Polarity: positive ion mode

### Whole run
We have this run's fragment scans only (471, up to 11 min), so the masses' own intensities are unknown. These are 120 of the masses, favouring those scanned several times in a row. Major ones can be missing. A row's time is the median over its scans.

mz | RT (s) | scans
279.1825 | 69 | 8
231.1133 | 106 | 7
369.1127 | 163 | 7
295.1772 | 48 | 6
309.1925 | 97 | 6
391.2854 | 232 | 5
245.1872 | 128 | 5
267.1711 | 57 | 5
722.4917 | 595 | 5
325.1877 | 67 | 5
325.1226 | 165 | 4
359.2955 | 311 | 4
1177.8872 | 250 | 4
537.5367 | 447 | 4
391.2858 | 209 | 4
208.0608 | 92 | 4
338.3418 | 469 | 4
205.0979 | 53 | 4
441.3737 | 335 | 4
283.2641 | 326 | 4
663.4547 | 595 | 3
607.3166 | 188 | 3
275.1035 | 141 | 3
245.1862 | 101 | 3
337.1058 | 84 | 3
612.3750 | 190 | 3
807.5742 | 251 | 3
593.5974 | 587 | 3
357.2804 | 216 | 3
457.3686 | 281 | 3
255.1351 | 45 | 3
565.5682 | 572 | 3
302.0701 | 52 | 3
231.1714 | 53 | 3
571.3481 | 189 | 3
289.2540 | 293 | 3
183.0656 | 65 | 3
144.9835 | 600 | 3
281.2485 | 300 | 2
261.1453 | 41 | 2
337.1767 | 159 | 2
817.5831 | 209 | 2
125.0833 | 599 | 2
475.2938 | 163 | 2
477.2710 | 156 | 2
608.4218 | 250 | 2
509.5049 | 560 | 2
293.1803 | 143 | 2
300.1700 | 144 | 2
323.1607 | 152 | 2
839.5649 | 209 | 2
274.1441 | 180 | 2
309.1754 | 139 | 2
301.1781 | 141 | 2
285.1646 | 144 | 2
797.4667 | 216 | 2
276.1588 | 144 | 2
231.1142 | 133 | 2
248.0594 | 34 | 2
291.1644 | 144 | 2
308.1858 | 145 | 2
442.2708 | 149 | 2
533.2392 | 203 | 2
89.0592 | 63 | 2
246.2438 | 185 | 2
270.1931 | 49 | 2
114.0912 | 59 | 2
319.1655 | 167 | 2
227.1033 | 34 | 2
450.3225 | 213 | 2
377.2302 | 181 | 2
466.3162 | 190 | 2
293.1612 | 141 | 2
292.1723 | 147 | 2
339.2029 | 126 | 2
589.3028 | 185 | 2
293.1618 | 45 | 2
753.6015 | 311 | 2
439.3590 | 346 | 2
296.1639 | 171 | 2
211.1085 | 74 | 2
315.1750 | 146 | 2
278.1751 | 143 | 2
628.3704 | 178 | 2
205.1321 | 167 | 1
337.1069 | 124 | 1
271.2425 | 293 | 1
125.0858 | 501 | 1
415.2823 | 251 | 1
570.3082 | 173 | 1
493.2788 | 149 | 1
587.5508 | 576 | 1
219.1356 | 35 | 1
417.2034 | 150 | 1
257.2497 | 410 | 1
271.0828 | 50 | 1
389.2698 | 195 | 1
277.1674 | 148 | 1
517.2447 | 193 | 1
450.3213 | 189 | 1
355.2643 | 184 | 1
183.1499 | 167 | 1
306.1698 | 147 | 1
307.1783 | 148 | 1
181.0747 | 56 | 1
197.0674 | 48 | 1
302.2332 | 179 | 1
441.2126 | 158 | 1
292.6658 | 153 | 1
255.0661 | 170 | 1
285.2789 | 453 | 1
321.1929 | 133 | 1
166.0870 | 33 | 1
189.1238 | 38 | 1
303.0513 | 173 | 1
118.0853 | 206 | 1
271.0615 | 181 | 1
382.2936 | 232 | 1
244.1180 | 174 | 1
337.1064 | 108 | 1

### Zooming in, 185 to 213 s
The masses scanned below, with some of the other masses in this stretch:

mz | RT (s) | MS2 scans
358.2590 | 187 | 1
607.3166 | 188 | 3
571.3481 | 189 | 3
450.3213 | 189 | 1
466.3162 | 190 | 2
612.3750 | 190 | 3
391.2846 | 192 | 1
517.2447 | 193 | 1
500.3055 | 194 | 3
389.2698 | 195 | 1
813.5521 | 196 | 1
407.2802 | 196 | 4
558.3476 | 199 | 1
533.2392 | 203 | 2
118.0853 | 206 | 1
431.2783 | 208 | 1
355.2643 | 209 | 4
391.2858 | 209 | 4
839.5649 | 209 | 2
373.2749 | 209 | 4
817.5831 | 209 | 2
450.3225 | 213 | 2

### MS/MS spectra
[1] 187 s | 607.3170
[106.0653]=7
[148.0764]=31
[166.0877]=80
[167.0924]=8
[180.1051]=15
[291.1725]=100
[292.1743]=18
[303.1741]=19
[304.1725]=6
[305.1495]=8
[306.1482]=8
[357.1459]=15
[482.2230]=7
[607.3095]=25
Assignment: Ion formula probably C33H43N4O7+. Likely class: Tetrapyrroles and derivatives.
Fragment ions: 106.0653 C7H8N+; 148.0764 C9H10NO+; 303.1741 C22H23O+; 305.1495 C16H21N2O4+; 306.1482 C20H20NO2+; 607.3095 C33H43N4O7+ (precursor)

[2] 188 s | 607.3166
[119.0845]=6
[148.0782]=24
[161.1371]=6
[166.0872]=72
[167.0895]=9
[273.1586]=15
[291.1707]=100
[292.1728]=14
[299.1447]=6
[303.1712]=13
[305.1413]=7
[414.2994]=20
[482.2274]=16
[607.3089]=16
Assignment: C33H43N4O7+; most likely C33H42N4O7 as [M+H]+. No structure assigned.
Fragment ions: 119.0845 C9H11+; 166.0872 C9H12NO2+; 273.1586 C16H21N2O2+; 291.1707 C16H23N2O3+; 299.1447 C22H19O+; 303.1712 C17H23N2O3+; 482.2274 C26H32N3O6+; 607.3089 C33H43N4O7+ (precursor)

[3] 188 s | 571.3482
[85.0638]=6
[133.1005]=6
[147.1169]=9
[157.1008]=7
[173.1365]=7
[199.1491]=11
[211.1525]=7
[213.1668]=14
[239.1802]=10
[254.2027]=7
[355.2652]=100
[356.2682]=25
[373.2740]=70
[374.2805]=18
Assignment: The ion is C30H51O10+.

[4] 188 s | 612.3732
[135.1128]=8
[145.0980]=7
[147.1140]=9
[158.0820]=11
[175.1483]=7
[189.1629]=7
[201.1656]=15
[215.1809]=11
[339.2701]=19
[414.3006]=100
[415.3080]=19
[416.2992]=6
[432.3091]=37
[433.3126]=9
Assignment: C32H54NO10+; most likely C32H53NO10 as [M+H]+. No structure assigned. Likely class: Steroids and steroid derivatives.
Fragment ions: 158.0820 C7H12NO3+; 175.1483 C13H19+; 189.1629 C14H21+; 339.2701 C24H35O+; 414.3006 C26H40NO3+; 415.3080 C26H41NO3+•; 416.2992 C22H42NO6+; 432.3091 C26H42NO4+
Candidates for C32H53NO10 [M+H]+, with the chance of each: 0.09 CC(CCC(=O)NCC(=O)O)C1CCC2C3C(O)CC4CC(OC5OC(CO)C(O)C(O)C5O)CCC4(C)C3CCC12C (in silico); 0.06 CC(CCC(=O)NCC(=O)O)C1CCC2C3CCC4CC(OC5OC(CO)C(O)C(O)C5O)CCC4(C)C3CC(O)C12C; 0.03 CC(CCC(=O)NCC(=O)O)C1CCC2C3C(OC4OC(CO)C(O)C(O)C4O)CC4CC(O)CCC4(C)C3CCC12C (in silico); 0.82 other

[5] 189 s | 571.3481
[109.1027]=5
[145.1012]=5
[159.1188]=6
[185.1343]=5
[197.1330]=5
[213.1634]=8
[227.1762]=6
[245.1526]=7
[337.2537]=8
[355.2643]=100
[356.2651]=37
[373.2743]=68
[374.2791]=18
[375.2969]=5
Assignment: The ion is C30H51O10+. Some main peaks are unassigned, so the spectrum may be mixed.

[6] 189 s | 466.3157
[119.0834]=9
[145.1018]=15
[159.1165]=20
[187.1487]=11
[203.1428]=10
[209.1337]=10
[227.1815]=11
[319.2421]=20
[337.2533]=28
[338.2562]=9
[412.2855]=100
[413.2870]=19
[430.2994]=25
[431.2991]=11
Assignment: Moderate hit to glycocholic acid, CC(CCC(=O)NCC(=O)O)C1CCC2C3C(O)CC4CC(O)CCC4(C)C3CC(O)C12C; C26H43NO6 as [M+H]+. The formula is firmer than the structure.
Fragment ions: 145.1018 C11H13+; 159.1165 C12H15+; 187.1487 C14H19+; 209.1337 C16H17+; 319.2421 C24H31+; 337.2533 C24H33O+; 412.2855 C26H38NO3+ loss of 3 H2O

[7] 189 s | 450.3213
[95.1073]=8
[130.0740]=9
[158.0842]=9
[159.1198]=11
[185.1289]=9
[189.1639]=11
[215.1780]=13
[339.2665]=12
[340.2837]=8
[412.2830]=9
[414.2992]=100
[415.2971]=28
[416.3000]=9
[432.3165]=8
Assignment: C26H44NO5+; most likely C26H43NO5 as [M+H]+. No structure assigned. Likely class: Steroids and steroid derivatives.
Fragment ions: 189.1639 C14H21+; 215.1780 C16H23+; 339.2665 C24H35O+; 340.2837 C20H38NO3+; 414.2992 C26H40NO3+ loss of 2 H2O

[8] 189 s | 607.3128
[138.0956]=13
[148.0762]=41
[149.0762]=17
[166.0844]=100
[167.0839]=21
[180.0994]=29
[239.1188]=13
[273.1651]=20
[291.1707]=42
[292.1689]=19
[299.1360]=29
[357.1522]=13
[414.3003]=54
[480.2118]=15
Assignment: Ion formula probably C33H43N4O7+. Likely class: Tetrapyrroles and derivatives. A better scan would help confirm this.
Fragment ions: 148.0762 C9H10NO+; 239.1188 C15H15N2O+; 273.1651 C21H21+; 291.1707 C16H23N2O3+; 292.1689 C20H22NO+; 357.1522 C15H23N3O7+•; 480.2118 C26H30N3O6+

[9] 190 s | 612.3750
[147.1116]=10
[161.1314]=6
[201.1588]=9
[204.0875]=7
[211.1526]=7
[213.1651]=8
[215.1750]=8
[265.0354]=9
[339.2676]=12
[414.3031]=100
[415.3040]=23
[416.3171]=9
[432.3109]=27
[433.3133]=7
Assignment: C32H54NO10+; most likely C32H53NO10 as [M+H]+. No structure assigned.

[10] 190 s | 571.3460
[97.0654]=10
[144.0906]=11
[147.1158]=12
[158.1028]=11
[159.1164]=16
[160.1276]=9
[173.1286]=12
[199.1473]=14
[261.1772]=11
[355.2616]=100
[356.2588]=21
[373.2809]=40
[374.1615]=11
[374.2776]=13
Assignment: The ion is C30H51O10+. A better scan would help confirm this. Some main peaks are unassigned, so the spectrum may be mixed.

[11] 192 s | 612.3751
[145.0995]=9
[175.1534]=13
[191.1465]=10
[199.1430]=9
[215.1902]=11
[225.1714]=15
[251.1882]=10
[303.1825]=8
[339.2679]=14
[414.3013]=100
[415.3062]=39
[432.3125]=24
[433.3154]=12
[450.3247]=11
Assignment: C32H54NO10+; most likely C32H53NO10 as [M+H]+. No structure assigned.
Fragment ions: 251.1882 C15H25NO2+•; 339.2679 C24H35O+; 414.3013 C26H40NO3+; 432.3125 C26H42NO4+; 433.3154 C23H45O7+
Candidates for C32H53NO10 [M+H]+, with the chance of each: 0.11 CC(CCC(=O)NCC(=O)O)C1CCC2C3C(O)CC4CC(OC5OC(CO)C(O)C(O)C5O)CCC4(C)C3CCC12C (in silico); 0.06 CC(CCC(=O)NCC(=O)O)C1CCC2C3CCC4CC(OC5OC(CO)C(O)C(O)C5O)CCC4(C)C3CC(O)C12C; 0.83 other

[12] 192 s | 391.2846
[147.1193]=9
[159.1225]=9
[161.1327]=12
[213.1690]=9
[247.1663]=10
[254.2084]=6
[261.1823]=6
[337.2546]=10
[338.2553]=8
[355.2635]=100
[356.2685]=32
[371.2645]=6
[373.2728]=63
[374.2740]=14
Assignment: The ion is C24H39O4+. A better scan would help confirm this.
Fragment ions: 161.1327 C12H17+; 355.2635 C24H35O2+ loss of 2 H2O; 373.2728 C24H37O3+ loss of H2O

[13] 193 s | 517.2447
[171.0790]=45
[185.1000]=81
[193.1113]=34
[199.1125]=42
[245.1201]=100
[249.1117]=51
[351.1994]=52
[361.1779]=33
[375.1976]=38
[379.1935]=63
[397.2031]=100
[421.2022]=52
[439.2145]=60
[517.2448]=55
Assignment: Ion formula probably C28H37O9+. A better scan would help confirm this.

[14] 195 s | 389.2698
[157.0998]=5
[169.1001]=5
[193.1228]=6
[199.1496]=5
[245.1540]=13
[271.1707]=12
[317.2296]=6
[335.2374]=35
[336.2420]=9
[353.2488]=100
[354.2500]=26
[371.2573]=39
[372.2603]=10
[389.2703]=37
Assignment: The ion is C24H37O4+. Likely class: Steroids and steroid derivatives.
Fragment ions: 169.1001 C13H13+; 193.1228 C12H17O2+; 245.1540 C16H21O2+; 271.1707 C18H23O2+; 335.2374 C24H31O+ loss of 3 H2O; 353.2488 C24H33O2+ loss of 2 H2O; 371.2573 C24H35O3+ loss of H2O; 389.2703 C24H37O4+ (precursor)

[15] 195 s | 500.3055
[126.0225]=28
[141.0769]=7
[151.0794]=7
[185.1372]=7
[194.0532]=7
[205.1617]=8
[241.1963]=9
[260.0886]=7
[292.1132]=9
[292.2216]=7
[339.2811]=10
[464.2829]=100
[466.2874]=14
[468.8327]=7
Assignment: Tentatively Taurodeoxycholic acid, CC(CCC(=O)NCCS(=O)(=O)O)C1CCC2C3CCC4CC(O)CCC4(C)C3CC(O)C12C or a related isomer (C26H45NO6S, [M+H]+). Likely class: Steroids and steroid derivatives.
Fragment ions: 126.0225 C2H8NO3S+; 151.0794 C6H15O2S+; 205.1617 C11H25OS+; 241.1963 C18H25+; 464.2829 C26H42NO4S+ loss of 2 H2O
Candidates for C26H45NO6S [M+H]+, with the chance of each: 0.26 Taurodeoxycholic acid, CC(CCC(=O)NCCS(=O)(=O)O)C1CCC2C3CCC4CC(O)CCC4(C)C3CC(O)C12C; 0.08 CC(CCC(=O)NCCS(=O)(=O)O)C1CCC2C1C(C)CC1C2C(O)CC2CC(O)CCC21C; 0.06 Taurochenodeoxycholic acid, CC(CCC(=O)NCCS(=O)(=O)O)C1CCC2C3C(O)CC4CC(O)CCC4(C)C3CCC12C; 0.60 other

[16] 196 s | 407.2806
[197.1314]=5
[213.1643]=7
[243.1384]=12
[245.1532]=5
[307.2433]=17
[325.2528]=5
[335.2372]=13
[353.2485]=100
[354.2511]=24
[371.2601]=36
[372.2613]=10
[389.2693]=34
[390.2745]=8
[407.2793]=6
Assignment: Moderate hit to 3-alpha-7-beta-12-keto, CC(CCC(=O)O)C1CCC2C3C(O)CC4CC(O)CCC4(C)C3CC(=O)C12C; C24H38O5 as [M+H]+. The formula is firmer than the structure.
Fragment ions: 197.1314 C15H17+; 213.1643 C16H21+; 245.1532 C16H21O2+; 307.2433 C23H31+; 325.2528 C23H33O+; 335.2372 C24H31O+; 353.2485 C24H33O2+ loss of 3 H2O; 371.2601 C24H35O3+ loss of 2 H2O; 389.2693 C24H37O4+ loss of H2O; 407.2793 C24H39O5+ (precursor)

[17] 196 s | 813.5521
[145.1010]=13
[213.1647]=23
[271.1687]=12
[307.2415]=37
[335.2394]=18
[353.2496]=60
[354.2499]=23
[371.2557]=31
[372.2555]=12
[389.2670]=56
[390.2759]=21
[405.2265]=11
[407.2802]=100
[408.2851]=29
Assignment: Elutes with scan 16, and the two masses fit one molecule, C24H38O5, as [M+H]+ there and [2M+H]+ here. That would make the ion C48H77O10+.
Fragment ions: 145.1010 C11H13+; 213.1647 C16H21+; 271.1687 C18H23O2+; 307.2415 C23H31+; 353.2496 C24H33O2+; 371.2557 C24H35O3+; 389.2670 C24H37O4+; 390.2759 C24H38O4+•; 405.2265 C23H33O6+; 407.2802 C24H39O5+

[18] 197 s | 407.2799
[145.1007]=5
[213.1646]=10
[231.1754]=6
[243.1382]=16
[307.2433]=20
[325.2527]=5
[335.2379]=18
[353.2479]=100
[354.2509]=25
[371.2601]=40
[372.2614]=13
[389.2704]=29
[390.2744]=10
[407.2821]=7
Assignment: Level 3: C24H38O5 | [M+H]+ | 3-alpha-7-beta-12-keto or isomer | CC(CCC(=O)O)C1CCC2C3C(O)CC4CC(O)CCC4(C)C3CC(=O)C12C Could also be 7-Ketodeoxycholic acid (CC(CCC(=O)O)C1CCC2C3C(=O)CC4CC(O)CCC4(C)C3CC(O)C12C).
Fragment ions: 145.1007 C11H13+; 213.1646 C16H21+; 231.1754 C16H23O+; 307.2433 C23H31+; 325.2527 C23H33O+; 335.2379 C24H31O+; 353.2479 C24H33O2+ loss of 3 H2O; 371.2601 C24H35O3+ loss of 2 H2O; 389.2704 C24H37O4+ loss of H2O; 407.2821 C24H39O5+ (precursor)

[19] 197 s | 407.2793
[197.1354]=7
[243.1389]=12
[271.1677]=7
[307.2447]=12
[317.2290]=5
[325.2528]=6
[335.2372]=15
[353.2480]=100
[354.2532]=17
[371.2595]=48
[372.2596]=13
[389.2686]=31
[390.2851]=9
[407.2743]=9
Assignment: [M+H]+ of C24H38O5; probably 3-alpha-7-beta-12-keto, CC(CCC(=O)O)C1CCC2C3C(O)CC4CC(O)CCC4(C)C3CC(=O)C12C or a near isomer. Likely class: Steroids and steroid derivatives.
Fragment ions: 325.2528 C23H33O+; 335.2372 C24H31O+; 353.2480 C24H33O2+ loss of 3 H2O; 371.2595 C24H35O3+ loss of 2 H2O; 389.2686 C24H37O4+ loss of H2O; 407.2743 C24H39O5+ (precursor)
Candidates for C24H38O5 [M+H]+, with the chance of each: 0.30 3-alpha-7-beta-12-keto, CC(CCC(=O)O)C1CCC2C3C(O)CC4CC(O)CCC4(C)C3CC(=O)C12C; 0.04 3alpha,12beta-Dihydroxy-11-oxo-5beta-cholan-24-oic Acid, CC(CCC(=O)O)C1CCC2C3CCC4CC(O)CCC4(C)C3C(=O)C(O)C12C; 0.03 3alpha,9alpha-Dihydroxy-11-oxo-5beta-cholan-24-oic Acid, CC(CCC(=O)O)C1CCC2C3CCC4CC(O)CCC4(C)C3(O)C(=O)CC12C; 0.03 CC(CCC(=O)O)C1CCC2C3C(O)C(=O)C4CC(O)CCC4(C)C3CCC12C; 0.60 other

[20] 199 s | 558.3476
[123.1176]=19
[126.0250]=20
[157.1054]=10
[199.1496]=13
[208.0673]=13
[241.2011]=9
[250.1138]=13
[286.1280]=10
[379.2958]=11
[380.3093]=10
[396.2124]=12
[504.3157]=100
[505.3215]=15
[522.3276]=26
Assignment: Ion formula probably C29H52NO7S+. Likely class: Steroids and steroid derivatives.
Fragment ions: 123.1176 C9H15+; 157.1054 C9H17S+; 286.1280 C13H20NO6+; 396.2124 C21H32O7+•; 504.3157 C29H46NO4S+ loss of 3 H2O; 522.3276 C29H48NO5S+ loss of 2 H2O
Candidates for C29H51NO7S [M+H]+, with the chance of each: 0.15 CC(CCCC(C)C1CCC2C3C(O)CC4CC(O)CCC4(C)C3CC(O)C12C)C(=O)NCCS(=O)(=O)O; 0.05 CC(CCCC(C)C1CCC2C3C(O)CC4CC(O)CC(O)C4(C)C3CCC12C)C(=O)NCCS(=O)(=O)O; 0.05 CC(C)C(CS(=O)(=O)O)NC(=O)CCC(C)C1CCC2C3C(O)CC4CC(O)CCC4(C)C3CC(O)C12C; 0.05 CC(CCC(=O)N(CCS(=O)(=O)O)C(C)C)C1CCC2C3C(O)CC4CC(O)CCC4(C)C3CC(O)C12C; 0.70 other

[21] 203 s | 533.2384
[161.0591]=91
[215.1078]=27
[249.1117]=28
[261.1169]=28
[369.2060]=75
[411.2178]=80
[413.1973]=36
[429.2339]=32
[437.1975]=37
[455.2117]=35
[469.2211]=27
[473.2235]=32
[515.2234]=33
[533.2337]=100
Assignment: Ion formula probably C28H37O10+.
Fragment ions: 161.0591 C10H9O2+; 215.1078 C14H15O2+; 249.1117 C14H17O4+; 369.2060 C23H29O4+; 411.2178 C25H31O5+; 413.1973 C24H29O6+; 437.1975 C26H29O6+; 469.2211 C27H33O7+ loss of CH2O2 + H2O; 515.2234 C28H35O9+ loss of H2O; 533.2337 C28H37O10+ (precursor)

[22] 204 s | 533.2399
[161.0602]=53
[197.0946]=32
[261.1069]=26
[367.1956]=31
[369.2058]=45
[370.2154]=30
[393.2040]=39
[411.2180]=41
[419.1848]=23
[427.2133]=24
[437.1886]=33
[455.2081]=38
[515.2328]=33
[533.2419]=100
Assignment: Level 4: C32H31F3N2O2 | [M+H]+.
Fragment ions: 161.0602 C10H9O2+; 197.0946 C14H13O+; 367.1956 C23H25F2N2+; 369.2058 C26H27NO+•; 427.2133 C26H28F3NO+•; 437.1886 C30H26FO2+ loss of C2H6F2N2; 515.2328 C32H30F3N2O+ loss of H2O; 533.2419 C32H32F3N2O2+ (precursor)

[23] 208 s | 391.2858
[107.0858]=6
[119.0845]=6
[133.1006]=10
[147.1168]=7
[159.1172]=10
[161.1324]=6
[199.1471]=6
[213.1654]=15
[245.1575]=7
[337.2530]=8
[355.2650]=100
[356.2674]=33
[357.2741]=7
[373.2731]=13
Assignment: [M+H-H2O]+ of C24H40O5; probably cholic acid, CC(CCC(=O)O)C1CCC2C3C(O)CC4CC(O)CCC4(C)C3CC(O)C12C or a near isomer. Likely class: Steroids and steroid derivatives.
Fragment ions: 107.0858 C8H11+; 119.0845 C9H11+; 133.1006 C10H13+; 147.1168 C11H15+; 159.1172 C12H15+; 161.1324 C12H17+; 199.1471 C15H19+; 337.2530 C24H33O+ loss of 3 H2O; 355.2650 C24H35O2+ loss of 2 H2O; 373.2731 C24H37O3+ loss of H2O
Candidates, with the chance of each: 0.36 cholic acid, CC(CCC(=O)O)C1CCC2C3C(O)CC4CC(O)CCC4(C)C3CC(O)C12C as [M+H-H2O]+; 0.04 CC(CCC(=O)O)C1CCC2C3CCC4CC(O)CCC4(C)C34OC4CC12C as [M+H]+; 0.04 3beta-Hydroxy-11-oxo-5beta-cholan-24-oic Acid, CC(CCC(=O)O)C1CCC2C3CCC4CC(O)CCC4(C)C3C(=O)CC12C as [M+H]+; 0.04 CC(CCC(=O)O)C1CCC2C3C(O)CC4CC(O)CCC4(C)C3C(O)CC12C as [M+H-H2O]+; 0.04 3alpha,12alpha,15alpha-Trihydroxy-5beta-cholan-24-oic Acid, CC(CCC(=O)O)C1CC(O)C2C3CCC4CC(O)CCC4(C)C3CC(O)C12C as [M+H-H2O]+; 0.48 other

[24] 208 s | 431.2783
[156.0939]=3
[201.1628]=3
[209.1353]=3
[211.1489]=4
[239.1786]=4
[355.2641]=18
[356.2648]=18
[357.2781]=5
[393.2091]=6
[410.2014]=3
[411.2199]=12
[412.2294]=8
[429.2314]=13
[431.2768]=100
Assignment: Ion formula probably C24H40NaO5+. Another ion of the same compound would help confirm this.

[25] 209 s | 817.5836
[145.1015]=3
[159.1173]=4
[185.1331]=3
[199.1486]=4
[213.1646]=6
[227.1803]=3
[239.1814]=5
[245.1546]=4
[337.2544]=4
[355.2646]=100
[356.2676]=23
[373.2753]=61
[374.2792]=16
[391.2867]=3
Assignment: Appears at about the same time as scan 23, and the two masses fit one molecule, C24H40O5, as [M+H-H2O]+ there and [2M+H]+ here. The ion is then C48H81O10+.
Fragment ions: 199.1486 C15H19+; 213.1646 C16H21+; 245.1546 C16H21O2+; 337.2544 C24H33O+; 355.2646 C24H35O2+; 373.2753 C24H37O3+

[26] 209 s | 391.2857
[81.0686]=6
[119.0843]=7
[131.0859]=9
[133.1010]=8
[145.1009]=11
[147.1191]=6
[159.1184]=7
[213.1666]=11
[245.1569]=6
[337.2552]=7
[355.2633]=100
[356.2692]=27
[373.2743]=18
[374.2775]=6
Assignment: The ion is C24H39O4+. Likely class: Steroids and steroid derivatives.
Fragment ions: 119.0843 C9H11+; 131.0859 C10H11+; 133.1010 C10H13+; 145.1009 C11H13+; 355.2633 C24H35O2+ loss of 2 H2O; 373.2743 C24H37O3+ loss of H2O

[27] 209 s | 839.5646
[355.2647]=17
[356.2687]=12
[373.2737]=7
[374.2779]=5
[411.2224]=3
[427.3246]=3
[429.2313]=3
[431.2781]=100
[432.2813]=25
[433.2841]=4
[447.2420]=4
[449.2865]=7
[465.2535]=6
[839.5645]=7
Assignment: Elutes with scan 23, and the two masses fit one molecule, C24H40O5, as [M+H-H2O]+ there and [2M+Na]+ here. That would make the ion C48H80NaO10+.
Fragment ions: 355.2647 C24H35O2+; 373.2737 C24H37O3+; 839.5645 C48H80NaO10+ (precursor)

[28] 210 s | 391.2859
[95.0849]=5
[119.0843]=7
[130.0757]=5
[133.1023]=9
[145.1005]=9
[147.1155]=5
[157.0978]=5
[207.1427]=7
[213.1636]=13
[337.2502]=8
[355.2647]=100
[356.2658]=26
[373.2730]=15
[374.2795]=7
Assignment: The ion is C24H39O4+.
Fragment ions: 95.0849 C7H11+; 119.0843 C9H11+; 145.1005 C11H13+; 213.1636 C16H21+; 337.2502 C24H33O+ loss of 3 H2O; 355.2647 C24H35O2+ loss of 2 H2O; 373.2730 C24H37O3+ loss of H2O

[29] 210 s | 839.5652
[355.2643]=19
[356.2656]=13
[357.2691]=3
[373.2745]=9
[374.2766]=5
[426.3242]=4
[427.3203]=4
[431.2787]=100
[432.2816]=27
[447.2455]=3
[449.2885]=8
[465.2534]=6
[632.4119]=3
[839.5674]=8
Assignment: Appears at about the same time as scan 23, and together they fit one molecule, C24H40O5, as [M+H-H2O]+ there and [2M+Na]+ here. The ion is then C48H80NaO10+.
Fragment ions: 355.2643 C24H35O2+; 373.2745 C24H37O3+; 839.5674 C48H80NaO10+ (precursor)

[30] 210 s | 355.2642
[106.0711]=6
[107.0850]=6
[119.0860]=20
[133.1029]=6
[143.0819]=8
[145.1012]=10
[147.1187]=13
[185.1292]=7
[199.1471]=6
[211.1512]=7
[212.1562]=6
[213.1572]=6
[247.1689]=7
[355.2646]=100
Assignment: The ion is C24H35O2+. May be an in-source fragment.
Fragment ions: 107.0850 C8H11+; 119.0860 C9H11+; 145.1012 C11H13+; 199.1471 C15H19+; 212.1562 C16H20+•; 247.1689 C16H23O2+; 355.2646 C24H35O2+ (precursor)

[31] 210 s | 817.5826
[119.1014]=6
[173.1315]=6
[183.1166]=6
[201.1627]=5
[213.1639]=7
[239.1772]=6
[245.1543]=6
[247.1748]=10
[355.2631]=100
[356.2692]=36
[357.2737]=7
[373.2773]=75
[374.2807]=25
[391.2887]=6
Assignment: Elutes with scan 23, and together they fit one molecule, C24H40O5, as [M+H-H2O]+ there and [2M+H]+ here. The ion is then C48H81O10+.
Fragment ions: 173.1315 C13H17+; 183.1166 C14H15+; 201.1627 C15H21+; 213.1639 C16H21+; 245.1543 C16H21O2+; 355.2631 C24H35O2+

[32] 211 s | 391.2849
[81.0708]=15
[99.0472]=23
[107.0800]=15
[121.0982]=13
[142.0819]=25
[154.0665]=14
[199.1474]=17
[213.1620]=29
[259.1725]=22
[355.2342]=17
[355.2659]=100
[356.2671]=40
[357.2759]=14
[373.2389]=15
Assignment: The ion is C24H39O4+. A better scan would help confirm this. Some main peaks are unassigned, so the spectrum may be mixed.

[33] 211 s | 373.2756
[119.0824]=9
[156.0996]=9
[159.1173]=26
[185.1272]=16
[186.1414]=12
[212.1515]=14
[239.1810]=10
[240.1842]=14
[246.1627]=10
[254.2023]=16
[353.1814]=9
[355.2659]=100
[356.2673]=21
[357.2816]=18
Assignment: Comes out with scan 23, and together they fit one molecule, C24H40O5, as [M+H-H2O]+ there and [M+H-2H2O]+ here. That would make the ion C24H37O3+.

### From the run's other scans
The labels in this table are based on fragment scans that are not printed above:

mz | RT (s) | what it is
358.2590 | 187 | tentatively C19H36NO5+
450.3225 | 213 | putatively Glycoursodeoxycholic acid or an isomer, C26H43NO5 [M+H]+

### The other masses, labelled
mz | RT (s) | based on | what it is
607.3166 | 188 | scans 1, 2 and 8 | probably C33H42N4O7 [M+H]+
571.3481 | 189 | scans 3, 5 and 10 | probably C30H51O10+
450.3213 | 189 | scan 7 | probably C26H43NO5 [M+H]+
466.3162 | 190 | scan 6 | tentatively glycocholic acid or an isomer, C26H43NO6 [M+H]+
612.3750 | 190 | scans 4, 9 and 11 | probably C32H53NO10 [M+H]+
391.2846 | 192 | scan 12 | probably C24H39O4+
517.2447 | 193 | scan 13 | tentatively C28H37O9+
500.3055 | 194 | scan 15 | tentatively Taurodeoxycholic acid or an isomer, C26H45NO6S [M+H]+
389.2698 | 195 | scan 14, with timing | probably [M+H-H2O]+ of the molecule that gives 407.2802 (likely 3-alpha-7-beta-12-keto or an isomer)
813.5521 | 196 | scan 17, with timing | probably [2M+H]+ of the molecule that gives 407.2802 (likely 3-alpha-7-beta-12-keto or an isomer)
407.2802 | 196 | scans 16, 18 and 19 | likely 3-alpha-7-beta-12-keto or an isomer, C24H38O5 [M+H]+
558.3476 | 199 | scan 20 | tentatively C29H52NO7S+
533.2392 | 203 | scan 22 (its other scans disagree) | probably C32H31F3N2O2 [M+H]+
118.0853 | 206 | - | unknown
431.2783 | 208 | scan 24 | tentatively C24H40NaO5+
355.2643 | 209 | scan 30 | C24H35O2+
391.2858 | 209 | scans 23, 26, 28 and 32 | likely cholic acid or an isomer, C24H40O5 [M+H-H2O]+
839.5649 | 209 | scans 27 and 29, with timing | probably [2M+Na]+ of the molecule that gives 391.2858 (likely cholic acid or an isomer)
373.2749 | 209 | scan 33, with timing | probably [M+H-2H2O]+ of the molecule that gives 391.2858 (likely cholic acid or an isomer)
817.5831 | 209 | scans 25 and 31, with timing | probably [2M+H]+ of the molecule that gives 391.2858 (likely cholic acid or an isomer)

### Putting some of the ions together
- At 196 s, 3 masses probably come from one molecule, likely 3-alpha-7-beta-12-keto or an isomer (C24H38O5): 407.2802 [M+H]+, 389.2698 [M+H-H2O]+ and 813.5521 [2M+H]+.
- At 209 s, 4 masses probably come from one molecule, likely cholic acid or an isomer (C24H40O5): 391.2858 [M+H-H2O]+, 373.2749 [M+H-2H2O]+, 817.5831 [2M+H]+ and 839.5649 [2M+Na]+.